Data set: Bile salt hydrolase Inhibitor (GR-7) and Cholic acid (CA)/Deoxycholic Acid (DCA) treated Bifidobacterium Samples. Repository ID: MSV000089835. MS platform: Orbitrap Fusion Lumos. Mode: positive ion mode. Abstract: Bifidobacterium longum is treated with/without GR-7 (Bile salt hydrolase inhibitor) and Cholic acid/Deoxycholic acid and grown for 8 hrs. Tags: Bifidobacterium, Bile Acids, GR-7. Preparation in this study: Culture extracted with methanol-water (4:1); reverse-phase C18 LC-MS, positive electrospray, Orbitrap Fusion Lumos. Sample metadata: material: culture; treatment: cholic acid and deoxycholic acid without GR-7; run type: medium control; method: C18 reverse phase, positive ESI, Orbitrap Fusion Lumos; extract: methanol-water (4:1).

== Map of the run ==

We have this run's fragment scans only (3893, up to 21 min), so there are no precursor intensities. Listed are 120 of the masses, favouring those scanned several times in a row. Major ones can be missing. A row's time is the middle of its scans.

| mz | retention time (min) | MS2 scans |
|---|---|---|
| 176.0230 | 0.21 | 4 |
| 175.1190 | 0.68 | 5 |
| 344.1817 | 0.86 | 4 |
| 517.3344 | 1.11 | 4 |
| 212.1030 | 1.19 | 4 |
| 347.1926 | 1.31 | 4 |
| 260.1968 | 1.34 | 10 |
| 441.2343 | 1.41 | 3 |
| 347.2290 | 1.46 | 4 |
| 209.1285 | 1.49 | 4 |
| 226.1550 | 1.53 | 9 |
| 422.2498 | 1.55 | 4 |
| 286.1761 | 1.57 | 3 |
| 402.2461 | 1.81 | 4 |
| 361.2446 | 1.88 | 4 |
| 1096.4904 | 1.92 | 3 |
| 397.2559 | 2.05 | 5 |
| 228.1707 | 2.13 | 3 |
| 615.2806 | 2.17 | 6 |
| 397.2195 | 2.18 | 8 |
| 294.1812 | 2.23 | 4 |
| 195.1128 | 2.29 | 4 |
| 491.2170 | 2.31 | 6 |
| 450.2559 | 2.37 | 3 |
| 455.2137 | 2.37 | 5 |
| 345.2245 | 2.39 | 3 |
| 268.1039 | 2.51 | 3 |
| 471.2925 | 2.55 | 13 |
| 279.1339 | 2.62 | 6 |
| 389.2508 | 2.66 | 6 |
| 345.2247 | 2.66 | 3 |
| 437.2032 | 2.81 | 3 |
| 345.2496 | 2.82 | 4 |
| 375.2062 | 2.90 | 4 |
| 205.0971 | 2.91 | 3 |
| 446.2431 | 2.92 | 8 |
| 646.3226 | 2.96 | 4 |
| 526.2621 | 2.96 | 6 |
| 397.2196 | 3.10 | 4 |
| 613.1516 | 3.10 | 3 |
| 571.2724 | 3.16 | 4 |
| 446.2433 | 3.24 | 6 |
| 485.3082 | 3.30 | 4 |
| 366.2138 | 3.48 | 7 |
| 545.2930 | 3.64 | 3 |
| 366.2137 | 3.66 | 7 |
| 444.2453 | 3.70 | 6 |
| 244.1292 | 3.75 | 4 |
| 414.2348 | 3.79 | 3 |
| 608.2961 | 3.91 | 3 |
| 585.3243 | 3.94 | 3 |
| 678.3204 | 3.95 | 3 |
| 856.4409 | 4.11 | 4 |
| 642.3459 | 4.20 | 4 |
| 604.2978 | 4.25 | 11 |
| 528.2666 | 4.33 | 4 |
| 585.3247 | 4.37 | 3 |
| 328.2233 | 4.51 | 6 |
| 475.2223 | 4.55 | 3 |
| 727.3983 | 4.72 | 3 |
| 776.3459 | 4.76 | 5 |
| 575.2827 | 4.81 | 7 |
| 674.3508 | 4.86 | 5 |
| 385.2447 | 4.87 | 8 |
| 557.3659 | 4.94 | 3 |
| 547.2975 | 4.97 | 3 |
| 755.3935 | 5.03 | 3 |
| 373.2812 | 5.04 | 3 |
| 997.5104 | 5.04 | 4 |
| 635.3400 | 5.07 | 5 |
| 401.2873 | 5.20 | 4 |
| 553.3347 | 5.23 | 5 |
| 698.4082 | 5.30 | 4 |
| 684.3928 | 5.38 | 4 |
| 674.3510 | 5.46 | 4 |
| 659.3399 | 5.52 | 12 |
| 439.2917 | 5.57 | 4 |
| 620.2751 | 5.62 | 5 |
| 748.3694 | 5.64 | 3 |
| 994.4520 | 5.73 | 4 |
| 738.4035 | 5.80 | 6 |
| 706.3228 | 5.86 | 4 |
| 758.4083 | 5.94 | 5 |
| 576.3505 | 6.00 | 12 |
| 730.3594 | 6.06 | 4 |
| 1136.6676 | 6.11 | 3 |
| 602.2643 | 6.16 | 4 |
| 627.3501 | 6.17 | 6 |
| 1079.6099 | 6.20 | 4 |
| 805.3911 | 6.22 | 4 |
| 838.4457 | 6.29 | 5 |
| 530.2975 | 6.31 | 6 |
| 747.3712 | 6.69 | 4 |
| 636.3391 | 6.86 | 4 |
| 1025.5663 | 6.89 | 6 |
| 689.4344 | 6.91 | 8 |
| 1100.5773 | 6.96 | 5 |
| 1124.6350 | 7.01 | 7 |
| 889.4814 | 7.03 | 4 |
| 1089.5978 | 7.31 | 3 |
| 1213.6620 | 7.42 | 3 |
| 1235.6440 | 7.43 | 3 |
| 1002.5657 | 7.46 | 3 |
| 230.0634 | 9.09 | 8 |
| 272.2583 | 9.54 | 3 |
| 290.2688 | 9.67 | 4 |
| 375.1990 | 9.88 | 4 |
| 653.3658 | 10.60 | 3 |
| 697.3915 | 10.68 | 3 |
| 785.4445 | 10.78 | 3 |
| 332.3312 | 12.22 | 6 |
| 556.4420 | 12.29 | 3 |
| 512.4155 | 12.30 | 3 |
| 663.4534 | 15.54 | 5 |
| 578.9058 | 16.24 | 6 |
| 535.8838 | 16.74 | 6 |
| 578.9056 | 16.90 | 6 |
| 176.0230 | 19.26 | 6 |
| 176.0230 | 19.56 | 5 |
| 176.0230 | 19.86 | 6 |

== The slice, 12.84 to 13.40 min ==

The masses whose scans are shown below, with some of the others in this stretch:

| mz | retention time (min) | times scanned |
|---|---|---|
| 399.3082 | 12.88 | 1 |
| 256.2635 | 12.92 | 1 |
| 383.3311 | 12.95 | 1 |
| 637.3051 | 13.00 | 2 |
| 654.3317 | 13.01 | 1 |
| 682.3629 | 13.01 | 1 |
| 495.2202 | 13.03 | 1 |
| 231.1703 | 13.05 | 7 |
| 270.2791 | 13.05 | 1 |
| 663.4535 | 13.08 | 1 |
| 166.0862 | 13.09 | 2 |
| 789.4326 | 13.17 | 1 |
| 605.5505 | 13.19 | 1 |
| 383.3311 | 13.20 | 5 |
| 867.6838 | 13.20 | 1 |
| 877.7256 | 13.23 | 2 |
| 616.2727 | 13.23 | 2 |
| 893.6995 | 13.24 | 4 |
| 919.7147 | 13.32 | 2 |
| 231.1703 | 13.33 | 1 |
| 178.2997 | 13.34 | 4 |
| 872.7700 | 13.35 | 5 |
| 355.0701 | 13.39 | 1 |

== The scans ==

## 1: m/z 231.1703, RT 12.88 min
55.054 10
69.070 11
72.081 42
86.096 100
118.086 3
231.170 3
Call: Tentatively H-Ile-Val-OH, CCC(C)C(N)C(=O)NC(C(=O)O)C(C)C or a related isomer (C11H22N2O3, [M+H]+). Class: Carboxylic acids and derivatives.
Candidates for C11H22N2O3 [M+H]+, with the chance of each: H-Ile-Val-OH, CCC(C)C(N)C(=O)NC(C(=O)O)C(C)C: 29%; Leucylvaline, CC(C)CC(N)C(=O)NC(C(=O)O)C(C)C: 6%; something else: 65%
Assigned peaks: 231.170: C11H23N2O3+ (precursor); 86.096: C5H12N+; 72.081: C4H10N+; 69.070: C5H9+; 55.054: C4H7+

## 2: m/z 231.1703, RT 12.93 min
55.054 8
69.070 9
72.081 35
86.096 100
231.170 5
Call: Tentatively H-Ile-Val-OH, CCC(C)C(N)C(=O)NC(C(=O)O)C(C)C or a related isomer (C11H22N2O3, [M+H]+). Class: Carboxylic acids and derivatives.
Candidates for C11H22N2O3 [M+H]+, with the chance of each: H-Ile-Val-OH, CCC(C)C(N)C(=O)NC(C(=O)O)C(C)C: 29%; Leucylvaline, CC(C)CC(N)C(=O)NC(C(=O)O)C(C)C: 6%; something else: 65%
Assigned peaks: 231.170: C11H23N2O3+ (precursor); 86.096: C5H12N+; 72.081: C4H10N+; 69.070: C5H9+; 55.054: C4H7+

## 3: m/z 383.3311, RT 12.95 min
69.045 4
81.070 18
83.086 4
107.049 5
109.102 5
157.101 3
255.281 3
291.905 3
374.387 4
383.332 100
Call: Ion formula probably C27H43O+.
Candidates, with the chance of each: 3,5-cholestadien-7-one, CC(C)CCCC(C)C1CCC2C3C(=O)C=C4C=CCCC4(C)C3CCC12C as [M+H]+: 20%; 7-Oxocholesterol, CC(C)CCCC(C)C1CCC2C3C(=O)C=C4CC(O)CCC4(C)C3CCC12C as [M+H-H2O]+: 3%; CC(C)CCCC(C)C1CCC2C3C(O)C4OC45CC(O)CCC5(C)C3CCC12C as [M+H-2H2O]+: 3%; something else: 74%
Assigned peaks: 383.332: C27H43O+ (precursor); 157.101: C12H13+; 109.102: C8H13+; 107.049: C7H7O+; 83.086: C6H11+; 81.070: C6H9+

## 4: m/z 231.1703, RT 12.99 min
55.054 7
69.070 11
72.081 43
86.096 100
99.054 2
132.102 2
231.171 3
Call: Tentatively H-Ile-Val-OH, CCC(C)C(N)C(=O)NC(C(=O)O)C(C)C or a related isomer (C11H22N2O3, [M+H]+). Class: Carboxylic acids and derivatives.
Candidates for C11H22N2O3 [M+H]+, with the chance of each: H-Ile-Val-OH, CCC(C)C(N)C(=O)NC(C(=O)O)C(C)C: 29%; Leucylvaline, CC(C)CC(N)C(=O)NC(C(=O)O)C(C)C: 6%; something else: 65%
Assigned peaks: 231.171: C11H23N2O3+ (precursor); 86.096: C5H12N+; 72.081: C4H10N+; 69.070: C5H9+; 55.054: C4H7+

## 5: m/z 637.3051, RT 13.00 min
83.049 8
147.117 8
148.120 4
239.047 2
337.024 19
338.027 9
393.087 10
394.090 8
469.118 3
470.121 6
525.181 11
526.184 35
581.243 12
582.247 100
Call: Ion formula probably C33H51O8P2+. This scan alone may not settle the call.

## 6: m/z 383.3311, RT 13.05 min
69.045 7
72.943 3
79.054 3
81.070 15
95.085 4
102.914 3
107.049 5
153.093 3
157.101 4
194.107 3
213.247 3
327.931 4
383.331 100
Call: Ion formula probably C27H43O+. This scan alone may not settle the call.
Candidates for C27H42O [M+H]+, with the chance of each: 3,5-cholestadien-7-one, CC(C)CCCC(C)C1CCC2C3C(=O)C=C4C=CCCC4(C)C3CCC12C: 13%; something else: 87%
Assigned peaks: 383.331: C27H43O+ (precursor); 157.101: C12H13+; 107.049: C7H7O+; 95.085: C7H11+; 81.070: C6H9+; 79.054: C6H7+

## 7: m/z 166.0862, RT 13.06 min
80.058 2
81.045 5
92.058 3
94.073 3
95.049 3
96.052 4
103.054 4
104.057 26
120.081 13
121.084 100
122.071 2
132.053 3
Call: The ion is C9H12NO2+. Some main peaks are unassigned, so the spectrum may be mixed.

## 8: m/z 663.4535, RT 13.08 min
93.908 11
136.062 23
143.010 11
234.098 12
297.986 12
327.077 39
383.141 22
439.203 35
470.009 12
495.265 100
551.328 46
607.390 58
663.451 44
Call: [M+H]+ of C42H63O4P; probably Tris(2,4-di-tert-butylphenyl)phosphate, CC(C)(C)c1ccc(OP(=O)(Oc2ccc(C(C)(C)C)cc2C(C)(C)C)Oc2ccc(C(C)(C)C)cc2C(C)(C)C)c(C(C)(C)C)c1 or a near isomer.
Candidates for C42H63O4P [M+H]+, with the chance of each: Tris(2,4-di-tert-butylphenyl)phosphate, CC(C)(C)c1ccc(OP(=O)(Oc2ccc(C(C)(C)C)cc2C(C)(C)C)Oc2ccc(C(C)(C)C)cc2C(C)(C)C)c(C(C)(C)C)c1: 38%; tris(3,5-ditert-butylphenyl) phosphate, CC(C)(C)c1cc(OP(=O)(Oc2cc(C(C)(C)C)cc(C(C)(C)C)c2)Oc2cc(C(C)(C)C)cc(C(C)(C)C)c2)cc(C(C)(C)C)c1: 4%; something else: 58%
Assigned peaks: 663.451: C42H64O4P+ (precursor); 607.390: C38H56O4P+ (loss of C4H8); 551.328: C34H48O4P+; 495.265: C30H40O4P+; 439.203: C26H32O4P+; 383.141: C22H24O4P+; 327.077: C18H16O4P+

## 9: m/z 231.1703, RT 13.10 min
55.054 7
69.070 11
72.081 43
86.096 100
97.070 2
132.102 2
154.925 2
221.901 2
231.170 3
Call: Tentatively H-Ile-Val-OH, CCC(C)C(N)C(=O)NC(C(=O)O)C(C)C or a related isomer (C11H22N2O3, [M+H]+). Class: Carboxylic acids and derivatives.
Candidates for C11H22N2O3 [M+H]+, with the chance of each: H-Ile-Val-OH, CCC(C)C(N)C(=O)NC(C(=O)O)C(C)C: 29%; Leucylvaline, CC(C)CC(N)C(=O)NC(C(=O)O)C(C)C: 6%; something else: 65%
Assigned peaks: 231.170: C11H23N2O3+ (precursor); 86.096: C5H12N+; 72.081: C4H10N+; 69.070: C5H9+; 55.054: C4H7+

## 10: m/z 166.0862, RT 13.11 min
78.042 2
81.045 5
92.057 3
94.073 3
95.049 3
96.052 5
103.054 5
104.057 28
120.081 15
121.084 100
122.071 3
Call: The ion is C9H12NO2+. Some main peaks are unassigned, so the spectrum may be mixed.

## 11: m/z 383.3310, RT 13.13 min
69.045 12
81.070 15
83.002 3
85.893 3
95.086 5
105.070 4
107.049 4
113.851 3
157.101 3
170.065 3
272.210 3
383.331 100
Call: Ion formula probably C27H43O+. This scan alone may not settle the call.
Candidates for C27H42O [M+H]+, with the chance of each: 3,5-cholestadien-7-one, CC(C)CCCC(C)C1CCC2C3C(=O)C=C4C=CCCC4(C)C3CCC12C: 21%; CC(C)CCCC(C)C1CCC2C3C(C=O)=C4C=CCCC4(C)C3CCC12C: 5%; something else: 74%
Assigned peaks: 383.331: C27H43O+ (precursor); 157.101: C12H13+; 107.049: C7H7O+; 105.070: C8H9+; 95.086: C7H11+; 81.070: C6H9+

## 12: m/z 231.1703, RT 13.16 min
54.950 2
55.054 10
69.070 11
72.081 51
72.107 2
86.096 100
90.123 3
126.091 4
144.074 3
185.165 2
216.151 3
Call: Tentatively H-Ile-Val-OH, CCC(C)C(N)C(=O)NC(C(=O)O)C(C)C or a related isomer (C11H22N2O3, [M+H]+). Class: Carboxylic acids and derivatives.
Candidates for C11H22N2O3 [M+H]+, with the chance of each: H-Ile-Val-OH, CCC(C)C(N)C(=O)NC(C(=O)O)C(C)C: 29%; Leucylvaline, CC(C)CC(N)C(=O)NC(C(=O)O)C(C)C: 6%; something else: 65%
Assigned peaks: 86.096: C5H12N+; 72.081: C4H10N+; 69.070: C5H9+; 55.054: C4H7+

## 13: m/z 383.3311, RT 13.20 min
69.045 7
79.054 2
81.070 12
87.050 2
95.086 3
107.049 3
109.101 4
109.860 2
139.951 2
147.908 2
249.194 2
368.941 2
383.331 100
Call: C27H43O+; most likely C27H42O as [M+H]+. No structure assigned. This scan alone may not settle the call.
Candidates for C27H42O [M+H]+, with the chance of each: 3,5-cholestadien-7-one, CC(C)CCCC(C)C1CCC2C3C(=O)C=C4C=CCCC4(C)C3CCC12C: 25%; CC(C)CCCC(C)C1CCC2C3=CC=C4CC(=O)CCC4(C)C3CCC21C: 14%; something else: 61%
Assigned peaks: 383.331: C27H43O+ (precursor); 109.101: C8H13+; 107.049: C7H7O+; 95.086: C7H11+; 81.070: C6H9+; 79.054: C6H7+

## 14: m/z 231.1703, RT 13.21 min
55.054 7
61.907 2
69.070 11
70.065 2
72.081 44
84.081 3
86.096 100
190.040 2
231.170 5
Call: Tentatively H-Ile-Val-OH, CCC(C)C(N)C(=O)NC(C(=O)O)C(C)C or a related isomer (C11H22N2O3, [M+H]+). Class: Carboxylic acids and derivatives.
Candidates for C11H22N2O3 [M+H]+, with the chance of each: H-Ile-Val-OH, CCC(C)C(N)C(=O)NC(C(=O)O)C(C)C: 29%; Leucylvaline, CC(C)CC(N)C(=O)NC(C(=O)O)C(C)C: 6%; something else: 65%
Assigned peaks: 231.170: C11H23N2O3+ (precursor); 86.096: C5H12N+; 72.081: C4H10N+; 69.070: C5H9+; 55.054: C4H7+

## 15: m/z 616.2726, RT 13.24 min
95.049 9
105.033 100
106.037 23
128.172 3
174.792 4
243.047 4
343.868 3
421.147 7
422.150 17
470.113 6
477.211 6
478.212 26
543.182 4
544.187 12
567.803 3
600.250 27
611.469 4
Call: Ion formula probably C36H42NO6S+. This scan alone may not settle the call.
Assigned peaks: 478.212: C32H30O4+•; 421.147: C25H25O4S+; 243.047: C14H11O2S+; 105.033: C7H5O+; 95.049: C6H7O+

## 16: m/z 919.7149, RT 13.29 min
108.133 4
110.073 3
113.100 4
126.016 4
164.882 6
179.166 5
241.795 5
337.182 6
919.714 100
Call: The ion is C57H100KO6+. Another ion of the same compound would help confirm this.

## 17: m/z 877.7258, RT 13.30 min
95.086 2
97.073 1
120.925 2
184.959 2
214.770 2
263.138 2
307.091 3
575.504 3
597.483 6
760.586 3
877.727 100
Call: Ion formula probably C55H98NaO6+.

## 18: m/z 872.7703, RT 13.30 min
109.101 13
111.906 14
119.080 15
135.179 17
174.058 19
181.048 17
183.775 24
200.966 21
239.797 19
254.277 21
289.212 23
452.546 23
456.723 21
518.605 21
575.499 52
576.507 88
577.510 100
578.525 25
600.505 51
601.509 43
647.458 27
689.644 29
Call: The ion is C55H102NO6+.

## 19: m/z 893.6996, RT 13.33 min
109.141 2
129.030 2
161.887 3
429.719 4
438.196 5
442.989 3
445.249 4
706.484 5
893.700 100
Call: The ion is C55H98KO6+. Another ion of the same compound would help confirm this.

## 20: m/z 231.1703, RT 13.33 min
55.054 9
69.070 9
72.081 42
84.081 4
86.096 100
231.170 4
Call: Tentatively H-Ile-Val-OH, CCC(C)C(N)C(=O)NC(C(=O)O)C(C)C or a related isomer (C11H22N2O3, [M+H]+).
Candidates for C11H22N2O3 [M+H]+, with the chance of each: H-Ile-Val-OH, CCC(C)C(N)C(=O)NC(C(=O)O)C(C)C: 29%; Leucylvaline, CC(C)CC(N)C(=O)NC(C(=O)O)C(C)C: 6%; something else: 65%
Assigned peaks: 231.170: C11H23N2O3+ (precursor); 86.096: C5H12N+; 84.081: C5H10N+; 72.081: C4H10N+; 69.070: C5H9+; 55.054: C4H7+

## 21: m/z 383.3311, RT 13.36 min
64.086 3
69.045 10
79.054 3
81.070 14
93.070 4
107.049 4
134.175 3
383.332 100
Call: C27H43O+; most likely C27H42O as [M+H]+. No structure assigned. This scan alone may not settle the call.
Candidates for C27H42O [M+H]+, with the chance of each: 3,5-cholestadien-7-one, CC(C)CCCC(C)C1CCC2C3C(=O)C=C4C=CCCC4(C)C3CCC12C: 25%; CC(C)CCCC(C)C1CCC2C3=CC=C4CC(=O)CCC4(C)C3CCC21C: 14%; something else: 61%
Assigned peaks: 383.332: C27H43O+ (precursor); 107.049: C7H7O+; 93.070: C7H9+; 81.070: C6H9+; 79.054: C6H7+

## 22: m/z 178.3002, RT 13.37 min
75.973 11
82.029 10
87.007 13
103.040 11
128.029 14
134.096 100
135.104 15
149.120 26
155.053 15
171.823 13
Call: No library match. No formula scored well.

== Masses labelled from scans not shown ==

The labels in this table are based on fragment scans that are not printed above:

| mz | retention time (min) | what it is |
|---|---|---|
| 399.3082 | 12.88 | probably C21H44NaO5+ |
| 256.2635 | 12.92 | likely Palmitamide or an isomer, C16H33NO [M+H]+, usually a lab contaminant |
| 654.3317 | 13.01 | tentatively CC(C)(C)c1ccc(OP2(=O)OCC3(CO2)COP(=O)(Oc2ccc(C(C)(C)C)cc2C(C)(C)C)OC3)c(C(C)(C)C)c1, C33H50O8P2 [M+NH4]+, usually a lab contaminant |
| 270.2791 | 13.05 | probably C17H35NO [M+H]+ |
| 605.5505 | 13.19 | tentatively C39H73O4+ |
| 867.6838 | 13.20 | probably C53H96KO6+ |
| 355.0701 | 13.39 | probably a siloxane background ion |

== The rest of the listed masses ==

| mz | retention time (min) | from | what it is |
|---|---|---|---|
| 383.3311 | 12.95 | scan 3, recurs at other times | tentatively C27H43O+ (perhaps background, or a peak's tail) |
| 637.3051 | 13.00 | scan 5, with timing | probably [M+H]+ of the molecule that gives 654.3317 (C33H50O8P2), usually a lab contaminant |
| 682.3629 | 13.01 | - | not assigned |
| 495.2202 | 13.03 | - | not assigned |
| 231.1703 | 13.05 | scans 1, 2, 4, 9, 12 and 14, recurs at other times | tentatively H-Ile-Val-OH or an isomer, C11H22N2O3 [M+H]+ (perhaps background, or a peak's tail) |
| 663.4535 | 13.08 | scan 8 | likely Tris(2,4-di-tert-butylphenyl)phosphate or an isomer, C42H63O4P [M+H]+, usually a lab contaminant |
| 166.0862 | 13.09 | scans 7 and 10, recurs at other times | probably C9H12NO2+ (the spectrum may be mixed) (perhaps background, or a peak's tail) |
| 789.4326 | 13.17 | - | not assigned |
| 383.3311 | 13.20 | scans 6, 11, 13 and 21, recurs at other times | probably C27H42O [M+H]+ (perhaps background, or a peak's tail) |
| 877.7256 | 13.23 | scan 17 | tentatively C55H98NaO6+ |
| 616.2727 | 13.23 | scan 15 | tentatively C36H42NO6S+ |
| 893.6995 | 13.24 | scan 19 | probably C55H98KO6+ |
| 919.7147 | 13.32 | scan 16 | probably C57H100KO6+ |
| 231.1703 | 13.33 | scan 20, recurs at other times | tentatively H-Ile-Val-OH or an isomer, C11H22N2O3 [M+H]+ (perhaps background, or a peak's tail) |
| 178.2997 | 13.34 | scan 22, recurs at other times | not assigned (perhaps background, or a peak's tail) |
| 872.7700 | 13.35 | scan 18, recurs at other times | probably C55H102NO6+ (perhaps background, or a peak's tail) |

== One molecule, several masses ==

- At 13.01 min, 2 masses probably come from one molecule, tentatively CC(C)(C)c1ccc(OP2(=O)OCC3(CO2)COP(=O)(Oc2ccc(C(C)(C)C)cc2C(C)(C)C)OC3)c(C(C)(C)C)c1 (C33H50O8P2), usually a lab contaminant: 654.3317 [M+NH4]+ and 637.3051 [M+H]+.